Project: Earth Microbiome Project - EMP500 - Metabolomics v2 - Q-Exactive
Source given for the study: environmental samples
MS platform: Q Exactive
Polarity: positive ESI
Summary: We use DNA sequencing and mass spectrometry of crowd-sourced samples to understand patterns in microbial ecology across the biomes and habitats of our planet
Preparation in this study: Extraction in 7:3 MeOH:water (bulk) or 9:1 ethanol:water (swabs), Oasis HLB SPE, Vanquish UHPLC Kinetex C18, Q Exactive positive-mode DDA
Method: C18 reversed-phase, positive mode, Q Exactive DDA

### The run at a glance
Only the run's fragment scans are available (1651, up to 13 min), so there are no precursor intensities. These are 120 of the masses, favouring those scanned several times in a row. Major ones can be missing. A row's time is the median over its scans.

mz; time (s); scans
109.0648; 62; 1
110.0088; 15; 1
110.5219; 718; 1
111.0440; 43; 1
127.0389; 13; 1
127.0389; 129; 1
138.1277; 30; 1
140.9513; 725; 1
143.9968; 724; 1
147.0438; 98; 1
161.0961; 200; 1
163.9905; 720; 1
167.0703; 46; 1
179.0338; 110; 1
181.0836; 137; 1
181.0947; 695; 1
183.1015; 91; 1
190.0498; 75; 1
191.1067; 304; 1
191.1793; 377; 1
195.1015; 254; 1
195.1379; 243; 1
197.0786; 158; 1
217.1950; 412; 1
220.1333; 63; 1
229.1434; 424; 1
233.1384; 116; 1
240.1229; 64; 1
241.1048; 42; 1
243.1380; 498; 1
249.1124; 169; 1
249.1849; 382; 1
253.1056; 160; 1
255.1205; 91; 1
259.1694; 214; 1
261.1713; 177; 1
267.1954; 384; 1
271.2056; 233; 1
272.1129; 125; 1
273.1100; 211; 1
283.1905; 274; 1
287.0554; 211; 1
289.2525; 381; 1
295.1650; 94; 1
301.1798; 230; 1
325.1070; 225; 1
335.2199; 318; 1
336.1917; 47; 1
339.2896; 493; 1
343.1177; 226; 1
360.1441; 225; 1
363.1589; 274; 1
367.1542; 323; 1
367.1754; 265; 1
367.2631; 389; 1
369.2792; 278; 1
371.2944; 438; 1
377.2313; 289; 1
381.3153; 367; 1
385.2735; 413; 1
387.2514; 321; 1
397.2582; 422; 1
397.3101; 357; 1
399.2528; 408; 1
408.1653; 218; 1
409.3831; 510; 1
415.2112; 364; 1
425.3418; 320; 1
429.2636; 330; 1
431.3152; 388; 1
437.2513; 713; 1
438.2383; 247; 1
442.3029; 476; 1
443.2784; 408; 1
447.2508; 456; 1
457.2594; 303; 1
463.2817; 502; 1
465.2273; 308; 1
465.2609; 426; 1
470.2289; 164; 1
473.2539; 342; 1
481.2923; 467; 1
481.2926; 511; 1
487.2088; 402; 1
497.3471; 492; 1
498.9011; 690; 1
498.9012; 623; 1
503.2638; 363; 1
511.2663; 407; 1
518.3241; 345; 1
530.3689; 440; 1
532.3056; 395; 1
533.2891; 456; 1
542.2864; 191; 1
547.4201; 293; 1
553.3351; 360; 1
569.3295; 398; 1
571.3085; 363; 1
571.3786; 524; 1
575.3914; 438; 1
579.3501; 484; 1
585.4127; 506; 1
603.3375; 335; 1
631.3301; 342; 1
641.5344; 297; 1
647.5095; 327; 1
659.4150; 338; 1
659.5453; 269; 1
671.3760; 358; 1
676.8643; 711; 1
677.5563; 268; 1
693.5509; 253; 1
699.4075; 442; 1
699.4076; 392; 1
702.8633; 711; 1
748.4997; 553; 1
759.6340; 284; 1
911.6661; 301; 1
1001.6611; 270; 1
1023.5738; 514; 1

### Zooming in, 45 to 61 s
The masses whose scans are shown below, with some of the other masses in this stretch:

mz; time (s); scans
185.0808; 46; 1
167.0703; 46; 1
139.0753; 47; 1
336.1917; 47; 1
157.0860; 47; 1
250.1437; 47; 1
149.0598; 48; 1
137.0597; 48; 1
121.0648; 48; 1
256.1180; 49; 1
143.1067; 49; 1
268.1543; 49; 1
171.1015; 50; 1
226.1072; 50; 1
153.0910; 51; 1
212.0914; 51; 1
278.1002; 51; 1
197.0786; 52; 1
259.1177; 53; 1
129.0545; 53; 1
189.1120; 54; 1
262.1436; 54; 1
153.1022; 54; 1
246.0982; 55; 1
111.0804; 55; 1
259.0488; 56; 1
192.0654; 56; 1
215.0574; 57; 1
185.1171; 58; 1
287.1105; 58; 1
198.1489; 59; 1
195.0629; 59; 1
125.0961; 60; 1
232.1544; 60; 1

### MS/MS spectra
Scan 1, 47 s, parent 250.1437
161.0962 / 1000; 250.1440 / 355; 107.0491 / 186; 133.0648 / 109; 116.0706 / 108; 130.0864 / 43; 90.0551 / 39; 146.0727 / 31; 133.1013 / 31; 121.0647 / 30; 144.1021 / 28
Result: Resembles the [M+H]+ spectrum of a known compound (CCC(=O)NC1CCc2cccc(OC)c2C1, m/z 234.1489); the precursor differs by +O. Likely C14H19NO3, observed as [M+H]+. The link is tentative.
Annotated peaks:
m/z 90.0551 C3H8NO2+
m/z 107.0491 C7H7O+
m/z 121.0647 C8H9O+
m/z 133.0648 C9H9O+
m/z 161.0962 C11H13O+ (loss of C3H7NO2)
m/z 250.1440 C14H20NO3+ (precursor)

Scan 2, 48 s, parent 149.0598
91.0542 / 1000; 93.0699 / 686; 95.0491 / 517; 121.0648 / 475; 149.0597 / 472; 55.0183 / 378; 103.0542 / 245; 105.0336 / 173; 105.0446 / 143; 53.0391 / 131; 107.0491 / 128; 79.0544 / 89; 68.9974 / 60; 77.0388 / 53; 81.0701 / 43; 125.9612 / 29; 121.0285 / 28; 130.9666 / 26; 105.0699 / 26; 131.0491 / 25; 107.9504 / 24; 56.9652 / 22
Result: The ion is C9H9O2+. (p = 1.00).
Annotated peaks:
m/z 53.0391 C4H5+ (loss of C5H4O2)
m/z 55.0183 C3H3O+ (loss of C6H6O)
m/z 68.9974 C3HO2+ (loss of C6H8)
m/z 77.0388 C6H5+ (loss of C3H4O2)
m/z 79.0544 C6H7+ (loss of C3H2O2)
m/z 91.0542 C7H7+ (loss of C2H2O2)
m/z 93.0699 C7H9+ (loss of C2O2)
m/z 95.0491 C6H7O+ (loss of C3H2O)
m/z 103.0542 C8H7+ (loss of CH2O2)
m/z 105.0336 C7H5O+ (loss of C2H4O)
m/z 107.0491 C7H7O+ (loss of C2H2O)
m/z 121.0648 C8H9O+ (loss of CO)
m/z 149.0597 C9H9O2+ (precursor)

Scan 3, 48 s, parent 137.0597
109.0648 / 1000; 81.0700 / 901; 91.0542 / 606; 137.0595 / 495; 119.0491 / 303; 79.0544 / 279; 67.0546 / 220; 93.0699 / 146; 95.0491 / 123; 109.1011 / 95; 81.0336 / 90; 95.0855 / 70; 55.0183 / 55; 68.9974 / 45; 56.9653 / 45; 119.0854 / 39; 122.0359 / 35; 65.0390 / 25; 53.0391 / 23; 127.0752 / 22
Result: The ion is C8H9O2+. (p = 1.00).
Annotated peaks:
m/z 55.0183 C3H3O+ (loss of C5H6O)
m/z 67.0546 C5H7+ (loss of C3H2O2)
m/z 68.9974 C3HO2+ (loss of C5H8)
m/z 79.0544 C6H7+ (loss of C2H2O2)
m/z 81.0336 C5H5O+ (loss of C3H4O)
m/z 81.0700 C6H9+ (loss of C2O2)
m/z 91.0542 C7H7+ (loss of CH2O2)
m/z 93.0699 C7H9+ (loss of CO2)
m/z 95.0491 C6H7O+ (loss of C2H2O)
m/z 109.0648 C7H9O+ (loss of CO)
m/z 119.0491 C8H7O+ (loss of H2O)
m/z 137.0595 C8H9O2+ (precursor)

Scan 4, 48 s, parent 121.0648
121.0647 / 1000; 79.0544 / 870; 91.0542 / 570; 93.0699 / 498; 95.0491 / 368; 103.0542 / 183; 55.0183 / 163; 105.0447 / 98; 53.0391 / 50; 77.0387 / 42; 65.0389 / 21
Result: The ion is C8H9O+. (p = 1.00). Likely class: Benzene and substituted derivatives.
Annotated peaks:
m/z 53.0391 C4H5+ (loss of C4H4O)
m/z 55.0183 C3H3O+ (loss of C5H6)
m/z 77.0387 C6H5+ (loss of C2H4O)
m/z 79.0544 C6H7+ (loss of C2H2O)
m/z 91.0542 C7H7+ (loss of CH2O)
m/z 93.0699 C7H9+ (loss of CO)
m/z 95.0491 C6H7O+ (loss of C2H2)
m/z 103.0542 C8H7+ (loss of H2O)
m/z 121.0647 C8H9O+ (precursor)

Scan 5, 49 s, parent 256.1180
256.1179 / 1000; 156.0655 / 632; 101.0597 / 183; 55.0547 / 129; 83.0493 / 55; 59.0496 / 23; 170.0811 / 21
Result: Likely formula C12H17NO5 ([M+H]+, ion C12H18NO5+). (p = 0.86). Likely class: Pyridines and derivatives.
Annotated peaks:
m/z 55.0547 C4H7+
m/z 83.0493 C5H7O+
m/z 101.0597 C5H9O2+
m/z 156.0655 C7H10NO3+
m/z 256.1179 C12H18NO5+ (precursor)

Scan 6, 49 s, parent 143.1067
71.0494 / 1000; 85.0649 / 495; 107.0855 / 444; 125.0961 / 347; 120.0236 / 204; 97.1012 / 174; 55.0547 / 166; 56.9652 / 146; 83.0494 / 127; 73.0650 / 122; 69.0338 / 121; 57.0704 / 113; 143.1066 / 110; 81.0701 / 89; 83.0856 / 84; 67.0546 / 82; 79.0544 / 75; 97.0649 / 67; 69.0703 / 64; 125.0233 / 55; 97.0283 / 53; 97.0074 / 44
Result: The ion is C8H15O2+. (p = 1.00).
Annotated peaks:
m/z 55.0547 C4H7+ (loss of C4H8O2)
m/z 57.0704 C4H9+ (loss of C4H6O2)
m/z 67.0546 C5H7+ (loss of C3H8O2)
m/z 69.0338 C4H5O+ (loss of C4H10O)
m/z 69.0703 C5H9+ (loss of C3H6O2)
m/z 71.0494 C4H7O+ (loss of C4H8O)
m/z 73.0650 C4H9O+ (loss of C4H6O)
m/z 79.0544 C6H7+
m/z 81.0701 C6H9+ (loss of C2H6O2)
m/z 83.0494 C5H7O+ (loss of C3H8O)
m/z 83.0856 C6H11+ (loss of C2H4O2)
m/z 85.0649 C5H9O+ (loss of C3H6O)
m/z 97.0649 C6H9O+ (loss of C2H6O)
m/z 97.1012 C7H13+ (loss of CH2O2)
m/z 107.0855 C8H11+ (loss of 2 H2O)
m/z 125.0961 C8H13O+ (loss of H2O)
m/z 143.1066 C8H15O2+ (precursor)

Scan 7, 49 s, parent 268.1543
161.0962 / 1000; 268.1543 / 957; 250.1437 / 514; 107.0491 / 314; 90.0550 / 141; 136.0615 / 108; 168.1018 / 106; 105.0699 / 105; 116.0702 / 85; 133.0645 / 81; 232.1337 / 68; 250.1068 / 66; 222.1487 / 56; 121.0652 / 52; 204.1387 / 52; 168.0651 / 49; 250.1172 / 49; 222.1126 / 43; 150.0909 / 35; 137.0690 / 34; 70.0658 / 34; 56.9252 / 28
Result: Likely formula C14H21NO4 ([M+H]+, ion C14H22NO4+). (p = 0.93).
Annotated peaks:
m/z 90.0550 C3H8NO2+
m/z 105.0699 C8H9+
m/z 107.0491 C7H7O+
m/z 116.0702 C5H10NO2+
m/z 121.0652 C8H9O+
m/z 133.0645 C9H9O+
m/z 161.0962 C11H13O+
m/z 168.0651 C8H10NO3+
m/z 168.1018 C9H14NO2+
m/z 204.1387 C13H18NO+ (loss of CH2O2 + H2O)
m/z 222.1126 C12H16NO3+ (loss of C2H6O)
m/z 222.1487 C13H20NO2+ (loss of CH2O2)
m/z 232.1337 C14H18NO2+ (loss of 2 H2O)
m/z 250.1437 C14H20NO3+ (loss of H2O)
m/z 268.1543 C14H22NO4+ (precursor)

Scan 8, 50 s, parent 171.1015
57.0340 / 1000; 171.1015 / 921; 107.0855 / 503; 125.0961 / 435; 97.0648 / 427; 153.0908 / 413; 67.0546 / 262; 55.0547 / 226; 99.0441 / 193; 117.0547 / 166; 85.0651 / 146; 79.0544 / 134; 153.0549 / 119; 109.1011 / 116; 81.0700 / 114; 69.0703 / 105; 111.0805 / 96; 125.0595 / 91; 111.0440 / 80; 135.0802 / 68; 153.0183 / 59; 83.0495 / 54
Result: The ion is C9H15O3+. (p = 1.00).
Annotated peaks:
m/z 55.0547 C4H7+
m/z 57.0340 C3H5O+
m/z 67.0546 C5H7+
m/z 69.0703 C5H9+
m/z 79.0544 C6H7+ (loss of C3H8O3)
m/z 81.0700 C6H9+ (loss of C3H6O3)
m/z 83.0495 C5H7O+ (loss of C4H8O2)
m/z 85.0651 C5H9O+ (loss of C4H6O2)
m/z 97.0648 C6H9O+ (loss of C3H6O2)
m/z 99.0441 C5H7O2+ (loss of C4H8O)
m/z 107.0855 C8H11+ (loss of CH2O2 + H2O)
m/z 109.1011 C8H13+ (loss of CH2O3)
m/z 111.0440 C6H7O2+ (loss of C3H8O)
m/z 111.0805 C7H11O+ (loss of C2H4O2)
m/z 117.0547 C5H9O3+ (loss of C4H6)
m/z 125.0595 C7H9O2+ (loss of C2H6O)
m/z 125.0961 C8H13O+ (loss of CH2O2)
m/z 135.0802 C9H11O+ (loss of 2 H2O)
m/z 153.0908 C9H13O2+ (loss of H2O)
m/z 171.1015 C9H15O3+ (precursor)

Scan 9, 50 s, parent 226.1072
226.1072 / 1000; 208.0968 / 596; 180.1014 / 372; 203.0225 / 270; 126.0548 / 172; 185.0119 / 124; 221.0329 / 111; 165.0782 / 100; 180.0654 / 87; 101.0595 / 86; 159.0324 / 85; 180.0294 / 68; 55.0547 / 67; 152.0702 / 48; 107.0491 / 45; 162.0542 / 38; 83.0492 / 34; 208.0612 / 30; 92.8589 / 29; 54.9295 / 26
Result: The ion is C11H16NO4+. (p = 0.97).
Annotated peaks:
m/z 55.0547 C4H7+
m/z 83.0492 C5H7O+
m/z 101.0595 C5H9O2+
m/z 107.0491 C7H7O+
m/z 126.0548 C6H8NO2+
m/z 152.0702 C8H10NO2+ (loss of C3H6O2)
m/z 162.0542 C9H8NO2+
m/z 165.0782 C9H11NO2+•
m/z 180.0654 C9H10NO3+ (loss of C2H6O)
m/z 180.1014 C10H14NO2+ (loss of CH2O2)
m/z 208.0968 C11H14NO3+ (loss of H2O)
m/z 226.1072 C11H16NO4+ (precursor)

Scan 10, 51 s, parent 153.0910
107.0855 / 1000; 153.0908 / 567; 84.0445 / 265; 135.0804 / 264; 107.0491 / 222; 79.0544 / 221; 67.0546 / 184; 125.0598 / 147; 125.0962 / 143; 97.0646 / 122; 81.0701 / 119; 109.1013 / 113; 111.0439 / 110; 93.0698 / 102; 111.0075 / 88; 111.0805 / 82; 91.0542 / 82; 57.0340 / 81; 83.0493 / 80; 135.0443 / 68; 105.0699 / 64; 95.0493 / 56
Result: Likely formula C9H12O2 ([M+H]+, ion C9H13O2+). (p = 0.73).
Annotated peaks:
m/z 57.0340 C3H5O+ (loss of C6H8O)
m/z 67.0546 C5H7+ (loss of C4H6O2)
m/z 79.0544 C6H7+ (loss of C3H6O2)
m/z 81.0701 C6H9+ (loss of C3H4O2)
m/z 83.0493 C5H7O+ (loss of C4H6O)
m/z 91.0542 C7H7+ (loss of C2H6O2)
m/z 93.0698 C7H9+ (loss of C2H4O2)
m/z 95.0493 C6H7O+ (loss of C3H6O)
m/z 97.0646 C6H9O+ (loss of C3H4O)
m/z 105.0699 C8H9+ (loss of CH4O2)
m/z 107.0491 C7H7O+ (loss of C2H6O)
m/z 107.0855 C8H11+ (loss of CH2O2)
m/z 109.1013 C8H13+ (loss of CO2)
m/z 111.0439 C6H7O2+ (loss of C3H6)
m/z 111.0805 C7H11O+ (loss of C2H2O)
m/z 125.0598 C7H9O2+ (loss of C2H4)
m/z 125.0962 C8H13O+ (loss of CO)
m/z 135.0804 C9H11O+ (loss of H2O)
m/z 153.0908 C9H13O2+ (precursor)

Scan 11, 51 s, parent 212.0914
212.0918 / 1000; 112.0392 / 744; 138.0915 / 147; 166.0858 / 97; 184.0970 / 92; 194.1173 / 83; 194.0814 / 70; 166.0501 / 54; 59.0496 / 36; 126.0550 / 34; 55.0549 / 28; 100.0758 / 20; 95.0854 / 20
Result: Likely formula C10H13NO4 ([M+H]+, ion C10H14NO4+). (p = 0.78).
Annotated peaks:
m/z 59.0496 C3H7O+
m/z 112.0392 C5H6NO2+
m/z 126.0550 C6H8NO2+ (loss of C4H6O2)
m/z 138.0915 C8H12NO+ (loss of C2H2O3)
m/z 166.0501 C8H8NO3+ (loss of C2H6O)
m/z 166.0858 C9H12NO2+ (loss of CH2O2)
m/z 184.0970 C9H14NO3+ (loss of CO)
m/z 194.0814 C10H12NO3+ (loss of H2O)
m/z 212.0918 C10H14NO4+ (precursor)

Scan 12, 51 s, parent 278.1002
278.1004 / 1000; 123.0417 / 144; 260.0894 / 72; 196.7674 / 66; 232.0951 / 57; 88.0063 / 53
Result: Comes out with scan 5, and together they fit one molecule, C12H17NO5, as [M+H]+ there and [M+Na]+ here. The ion is then C12H17NNaO5+.
Annotated peaks:
m/z 123.0417 C5H8NaO2+
m/z 232.0951 C11H15NNaO3+ (loss of CH2O2)
m/z 260.0894 C12H15NNaO4+ (loss of H2O)
m/z 278.1004 C12H17NNaO5+ (precursor)

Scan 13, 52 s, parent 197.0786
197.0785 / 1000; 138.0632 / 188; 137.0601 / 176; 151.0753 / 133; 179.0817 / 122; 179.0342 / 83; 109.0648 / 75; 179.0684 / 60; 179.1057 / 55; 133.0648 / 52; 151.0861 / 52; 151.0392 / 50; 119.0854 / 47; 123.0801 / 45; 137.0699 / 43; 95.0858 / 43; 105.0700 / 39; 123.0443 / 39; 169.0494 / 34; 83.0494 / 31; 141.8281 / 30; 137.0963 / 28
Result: Precursor loses H2O to 179.0684. By mass alone: 151.0861 C8H11N2O+, 123.0801 C8H11O+, 123.0443 C7H7O2+, 95.0858 C7H11+, 83.0494 C5H7O+. No confident formula. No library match.

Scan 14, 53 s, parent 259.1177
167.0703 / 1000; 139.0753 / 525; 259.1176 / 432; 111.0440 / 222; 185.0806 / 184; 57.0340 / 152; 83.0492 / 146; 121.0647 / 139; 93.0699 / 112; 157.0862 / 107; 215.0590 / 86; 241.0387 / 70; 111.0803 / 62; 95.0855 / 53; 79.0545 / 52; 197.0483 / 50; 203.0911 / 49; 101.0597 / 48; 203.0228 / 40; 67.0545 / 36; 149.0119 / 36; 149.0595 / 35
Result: The ion is C12H19O6+. (p = 0.96).
Annotated peaks:
m/z 57.0340 C3H5O+
m/z 79.0545 C6H7+
m/z 83.0492 C5H7O+
m/z 93.0699 C7H9+
m/z 95.0855 C7H11+
m/z 101.0597 C5H9O2+
m/z 111.0440 C6H7O2+
m/z 111.0803 C7H11O+
m/z 121.0647 C8H9O+
m/z 139.0753 C8H11O2+
m/z 157.0862 C8H13O3+
m/z 167.0703 C9H11O3+ (loss of C3H8O3)
m/z 185.0806 C9H13O4+ (loss of C3H6O2)
m/z 203.0911 C9H15O5+ (loss of C3H4O)
m/z 259.1176 C12H19O6+ (precursor)

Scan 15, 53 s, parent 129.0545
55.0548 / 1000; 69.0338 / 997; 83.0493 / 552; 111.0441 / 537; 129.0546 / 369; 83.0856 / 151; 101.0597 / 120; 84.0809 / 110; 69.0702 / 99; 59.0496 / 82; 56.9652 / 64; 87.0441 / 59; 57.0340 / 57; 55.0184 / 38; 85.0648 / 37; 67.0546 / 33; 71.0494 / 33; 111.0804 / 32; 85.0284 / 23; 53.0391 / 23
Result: Precursor loses H2O to 111.0441, CH2O2 to 83.0493, C2H4O2 to 69.0338, C2H2O3 to 55.0548. By mass alone: 111.0441 C6H7O2+, 101.0597 C5H9O2+, 87.0441 C4H7O2+, 83.0493 C5H7O+, 69.0702 C5H9+, 69.0338 C4H5O+, 59.0496 C3H7O+, 57.0340 C3H5O+. No confident formula. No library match.

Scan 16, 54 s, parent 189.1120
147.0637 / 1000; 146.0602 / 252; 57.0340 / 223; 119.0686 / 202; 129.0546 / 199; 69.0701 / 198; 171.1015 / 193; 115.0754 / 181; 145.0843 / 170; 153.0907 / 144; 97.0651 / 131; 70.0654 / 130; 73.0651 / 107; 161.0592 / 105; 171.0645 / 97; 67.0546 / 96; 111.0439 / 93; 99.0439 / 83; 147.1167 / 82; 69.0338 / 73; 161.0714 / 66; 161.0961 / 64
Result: Precursor loses H2O to 171.1015, 2 H2O to 153.0907. By mass alone: 171.1015 C9H15O3+, 129.0546 C6H9O3+, 115.0754 C6H11O2+, 99.0439 C5H7O2+, 97.0651 C6H9O+, 73.0651 C4H9O+, 70.0654 C4H8N+, 69.0701 C5H9+, 69.0338 C4H5O+, 67.0546 C5H7+, 57.0340 C3H5O+. No confident formula. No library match.

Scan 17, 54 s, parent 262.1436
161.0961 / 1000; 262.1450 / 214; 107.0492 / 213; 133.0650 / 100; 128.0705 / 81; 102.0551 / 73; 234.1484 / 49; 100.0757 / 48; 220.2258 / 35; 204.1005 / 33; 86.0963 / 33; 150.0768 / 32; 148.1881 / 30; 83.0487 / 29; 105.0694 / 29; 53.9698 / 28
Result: The ion is C15H20NO3+. (p = 0.97).
Annotated peaks:
m/z 100.0757 C5H10NO+
m/z 102.0551 C4H8NO2+
m/z 107.0492 C7H7O+
m/z 128.0705 C6H10NO2+
m/z 133.0650 C9H9O+
m/z 161.0961 C11H13O+
m/z 234.1484 C14H20NO2+ (loss of CO)
m/z 262.1450 C15H20NO3+ (precursor)

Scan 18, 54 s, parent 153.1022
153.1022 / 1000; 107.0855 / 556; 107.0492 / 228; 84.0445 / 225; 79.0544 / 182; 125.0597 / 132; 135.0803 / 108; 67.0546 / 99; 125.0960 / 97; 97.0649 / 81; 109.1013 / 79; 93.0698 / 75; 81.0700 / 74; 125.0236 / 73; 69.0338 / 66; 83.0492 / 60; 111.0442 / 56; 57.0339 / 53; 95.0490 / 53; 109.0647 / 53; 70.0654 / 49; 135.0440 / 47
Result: Likely formula C8H12N2O ([M+H]+, ion C8H13N2O+).

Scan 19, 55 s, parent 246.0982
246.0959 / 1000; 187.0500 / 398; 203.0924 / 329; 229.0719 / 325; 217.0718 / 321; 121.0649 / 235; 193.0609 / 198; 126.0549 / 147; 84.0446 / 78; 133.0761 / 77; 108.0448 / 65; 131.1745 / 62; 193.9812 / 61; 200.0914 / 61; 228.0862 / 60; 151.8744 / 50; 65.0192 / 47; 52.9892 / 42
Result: Precursor loses NH3 to 229.0719, HNCO to 203.0924. Formula candidates: C11H12N5O2+, score 0.73. Top candidate: [M+H]+ of C11H11N5O2. Under C11H12N5O2+: assigned product ions: 229.0719 C11H9N4O2+, 217.0718 C10H9N4O2+, 203.0924 C10H11N4O+, 187.0500 C10H7N2O2+, 133.0761 C8H9N2+, 126.0549 C6H8NO2+, 121.0649 C8H9O+, 108.0448 C6H6NO+, 84.0446 C4H6NO+. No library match.

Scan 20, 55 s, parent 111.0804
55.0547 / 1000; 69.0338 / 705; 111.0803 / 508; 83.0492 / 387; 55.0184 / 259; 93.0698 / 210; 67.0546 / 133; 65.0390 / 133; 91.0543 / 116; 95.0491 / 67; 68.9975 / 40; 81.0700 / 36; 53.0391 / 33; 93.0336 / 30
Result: The ion is C7H11O+. (p = 1.00).
Annotated peaks:
m/z 55.0184 C3H3O+ (loss of C4H8)
m/z 55.0547 C4H7+ (loss of C3H4O)
m/z 65.0390 C5H5+ (loss of C2H6O)
m/z 67.0546 C5H7+ (loss of C2H4O)
m/z 69.0338 C4H5O+ (loss of C3H6)
m/z 83.0492 C5H7O+ (loss of C2H4)
m/z 93.0698 C7H9+ (loss of H2O)
m/z 95.0491 C6H7O+ (loss of CH4)
m/z 111.0803 C7H11O+ (precursor)

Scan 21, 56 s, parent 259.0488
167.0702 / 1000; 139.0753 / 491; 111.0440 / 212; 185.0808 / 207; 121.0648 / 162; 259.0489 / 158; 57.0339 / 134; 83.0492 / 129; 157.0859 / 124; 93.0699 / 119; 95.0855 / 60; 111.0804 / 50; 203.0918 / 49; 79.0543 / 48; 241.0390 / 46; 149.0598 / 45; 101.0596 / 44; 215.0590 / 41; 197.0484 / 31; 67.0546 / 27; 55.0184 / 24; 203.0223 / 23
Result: By mass alone: 121.0648 C8H9O+, 111.0440 C6H7O2+, 95.0855 C7H11+, 93.0699 C7H9+, 83.0492 C5H7O+, 57.0339 C3H5O+. No confident formula. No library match.

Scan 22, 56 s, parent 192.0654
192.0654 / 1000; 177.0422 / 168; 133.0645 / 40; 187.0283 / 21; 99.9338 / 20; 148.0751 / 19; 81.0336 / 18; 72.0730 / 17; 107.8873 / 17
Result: Likely formula C10H9NO3 ([M+H]+, ion C10H10NO3+). (p = 0.73).
Annotated peaks:
m/z 81.0336 C5H5O+
m/z 133.0645 C9H9O+ (loss of CHNO2)
m/z 148.0751 C9H10NO+ (loss of CO2)
m/z 177.0422 C9H7NO3+•
m/z 192.0654 C10H10NO3+ (precursor)

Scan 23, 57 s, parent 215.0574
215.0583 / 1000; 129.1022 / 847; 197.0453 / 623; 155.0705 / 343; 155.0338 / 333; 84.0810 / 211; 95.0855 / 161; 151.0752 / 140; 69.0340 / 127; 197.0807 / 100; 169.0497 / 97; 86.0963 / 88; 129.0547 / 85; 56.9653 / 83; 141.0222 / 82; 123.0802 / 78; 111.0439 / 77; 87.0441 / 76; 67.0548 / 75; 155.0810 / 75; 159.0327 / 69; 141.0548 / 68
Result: By mass alone: 155.0810 C7H11N2O2+, 123.0802 C8H11O+, 111.0439 C6H7O2+, 95.0855 C7H11+, 87.0441 C4H7O2+, 84.0810 C5H10N+, 69.0340 C4H5O+, 67.0548 C5H7+. Possible markers: 84.0810 (lysine or pipecolate immonium). No confident formula. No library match.

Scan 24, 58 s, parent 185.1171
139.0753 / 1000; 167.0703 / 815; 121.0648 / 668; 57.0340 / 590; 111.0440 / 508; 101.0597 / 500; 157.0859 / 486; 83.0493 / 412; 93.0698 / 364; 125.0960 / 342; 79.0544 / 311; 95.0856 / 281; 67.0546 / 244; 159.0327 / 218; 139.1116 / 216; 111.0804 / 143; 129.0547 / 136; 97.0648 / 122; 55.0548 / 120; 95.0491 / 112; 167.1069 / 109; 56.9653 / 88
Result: Likely formula C10H16O3 ([M+H]+, ion C10H17O3+). (p = 0.84).
Annotated peaks:
m/z 55.0548 C4H7+
m/z 57.0340 C3H5O+
m/z 67.0546 C5H7+
m/z 79.0544 C6H7+
m/z 83.0493 C5H7O+
m/z 93.0698 C7H9+ (loss of C3H8O3)
m/z 95.0491 C6H7O+ (loss of C4H10O2)
m/z 95.0856 C7H11+ (loss of C3H6O3)
m/z 97.0648 C6H9O+ (loss of C4H8O2)
m/z 101.0597 C5H9O2+ (loss of C5H8O)
m/z 111.0440 C6H7O2+ (loss of C4H10O)
m/z 111.0804 C7H11O+ (loss of C3H6O2)
m/z 121.0648 C8H9O+
m/z 125.0960 C8H13O+ (loss of C2H4O2)
m/z 129.0547 C6H9O3+ (loss of C4H8)
m/z 139.0753 C8H11O2+ (loss of C2H6O)
m/z 139.1116 C9H15O+ (loss of CH2O2)
m/z 157.0859 C8H13O3+ (loss of C2H4)
m/z 167.1069 C10H15O2+ (loss of H2O)

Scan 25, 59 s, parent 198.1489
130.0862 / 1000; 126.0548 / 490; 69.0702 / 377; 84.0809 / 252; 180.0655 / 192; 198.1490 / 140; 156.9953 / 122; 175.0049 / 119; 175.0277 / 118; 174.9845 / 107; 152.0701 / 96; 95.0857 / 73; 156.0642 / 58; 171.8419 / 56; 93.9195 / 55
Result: Likely formula C11H19NO2 ([M+H]+, ion C11H20NO2+). (p = 0.90).
Structure candidates for C11H19NO2 [M+H]+, most likely first:
1-(3-methylbut-2-enyl)piperidine-2-carboxylic acid, CC(C)=CCN1CCCCC1C(=O)O, p=21%
CC(C)=CCNC1(C(=O)O)CCCC1 (in silico), p=3%
something else, p=76%
Annotated peaks:
m/z 69.0702 C5H9+
m/z 84.0809 C5H10N+
m/z 95.0857 C7H11+
m/z 126.0548 C6H8NO2+ (loss of C5H12)
m/z 130.0862 C6H12NO2+ (loss of C5H8)
m/z 198.1490 C11H20NO2+ (precursor)

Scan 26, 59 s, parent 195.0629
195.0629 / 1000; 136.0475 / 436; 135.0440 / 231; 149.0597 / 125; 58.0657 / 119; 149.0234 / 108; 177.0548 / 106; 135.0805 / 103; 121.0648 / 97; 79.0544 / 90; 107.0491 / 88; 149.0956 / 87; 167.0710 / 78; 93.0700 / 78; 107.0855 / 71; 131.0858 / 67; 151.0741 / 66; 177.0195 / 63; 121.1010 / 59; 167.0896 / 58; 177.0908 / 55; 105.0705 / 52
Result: The ion is C8H12NaO4+. This ion alone may not settle the call.

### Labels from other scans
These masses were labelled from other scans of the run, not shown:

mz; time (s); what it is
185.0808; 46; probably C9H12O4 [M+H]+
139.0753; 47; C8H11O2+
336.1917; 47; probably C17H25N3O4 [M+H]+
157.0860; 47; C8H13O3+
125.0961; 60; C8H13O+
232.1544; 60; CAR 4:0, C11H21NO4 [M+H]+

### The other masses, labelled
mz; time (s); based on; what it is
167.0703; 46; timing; probably [M+H-H2O]+ of the molecule that gives 185.0808 (C9H12O4)
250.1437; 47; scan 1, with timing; probably [M+H-H2O]+ of the molecule that gives 268.1543 (C14H21NO4)
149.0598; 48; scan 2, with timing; probably [M+H-2H2O]+ of the molecule that gives 185.0808 (C9H12O4)
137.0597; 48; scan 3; C8H9O2+
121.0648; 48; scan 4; C8H9O+
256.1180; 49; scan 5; probably C12H17NO5 [M+H]+
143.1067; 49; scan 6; C8H15O2+
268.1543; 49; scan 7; probably C14H21NO4 [M+H]+
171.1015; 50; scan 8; C9H15O3+
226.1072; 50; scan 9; C11H16NO4+
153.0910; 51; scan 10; probably C9H12O2 [M+H]+
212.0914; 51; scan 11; probably C10H13NO4 [M+H]+
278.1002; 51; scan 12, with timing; probably [M+Na]+ of the molecule that gives 256.1180 (C12H17NO5)
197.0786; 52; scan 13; not assigned
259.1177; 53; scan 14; C12H19O6+
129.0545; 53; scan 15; not assigned
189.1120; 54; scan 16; not assigned
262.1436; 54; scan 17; C15H20NO3+
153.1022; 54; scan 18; probably C8H12N2O [M+H]+
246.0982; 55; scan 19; not assigned
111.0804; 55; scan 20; C7H11O+
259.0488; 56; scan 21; not assigned
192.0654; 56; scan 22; probably C10H9NO3 [M+H]+
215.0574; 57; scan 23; not assigned
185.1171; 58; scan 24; probably C10H16O3 [M+H]+
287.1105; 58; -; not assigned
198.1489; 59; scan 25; probably C11H19NO2 [M+H]+
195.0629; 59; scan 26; probably C8H12NaO4+

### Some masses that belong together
- At 46 s, 3 masses probably come from one molecule, C9H12O4: 185.0808 [M+H]+, 167.0703 [M+H-H2O]+ and 149.0598 [M+H-2H2O]+.
- At 49 s, 2 masses probably come from one molecule, C12H17NO5: 256.1180 [M+H]+ and 278.1002 [M+Na]+.
- At 49 s, 2 masses probably come from one molecule, C14H21NO4: 268.1543 [M+H]+ and 250.1437 [M+H-H2O]+.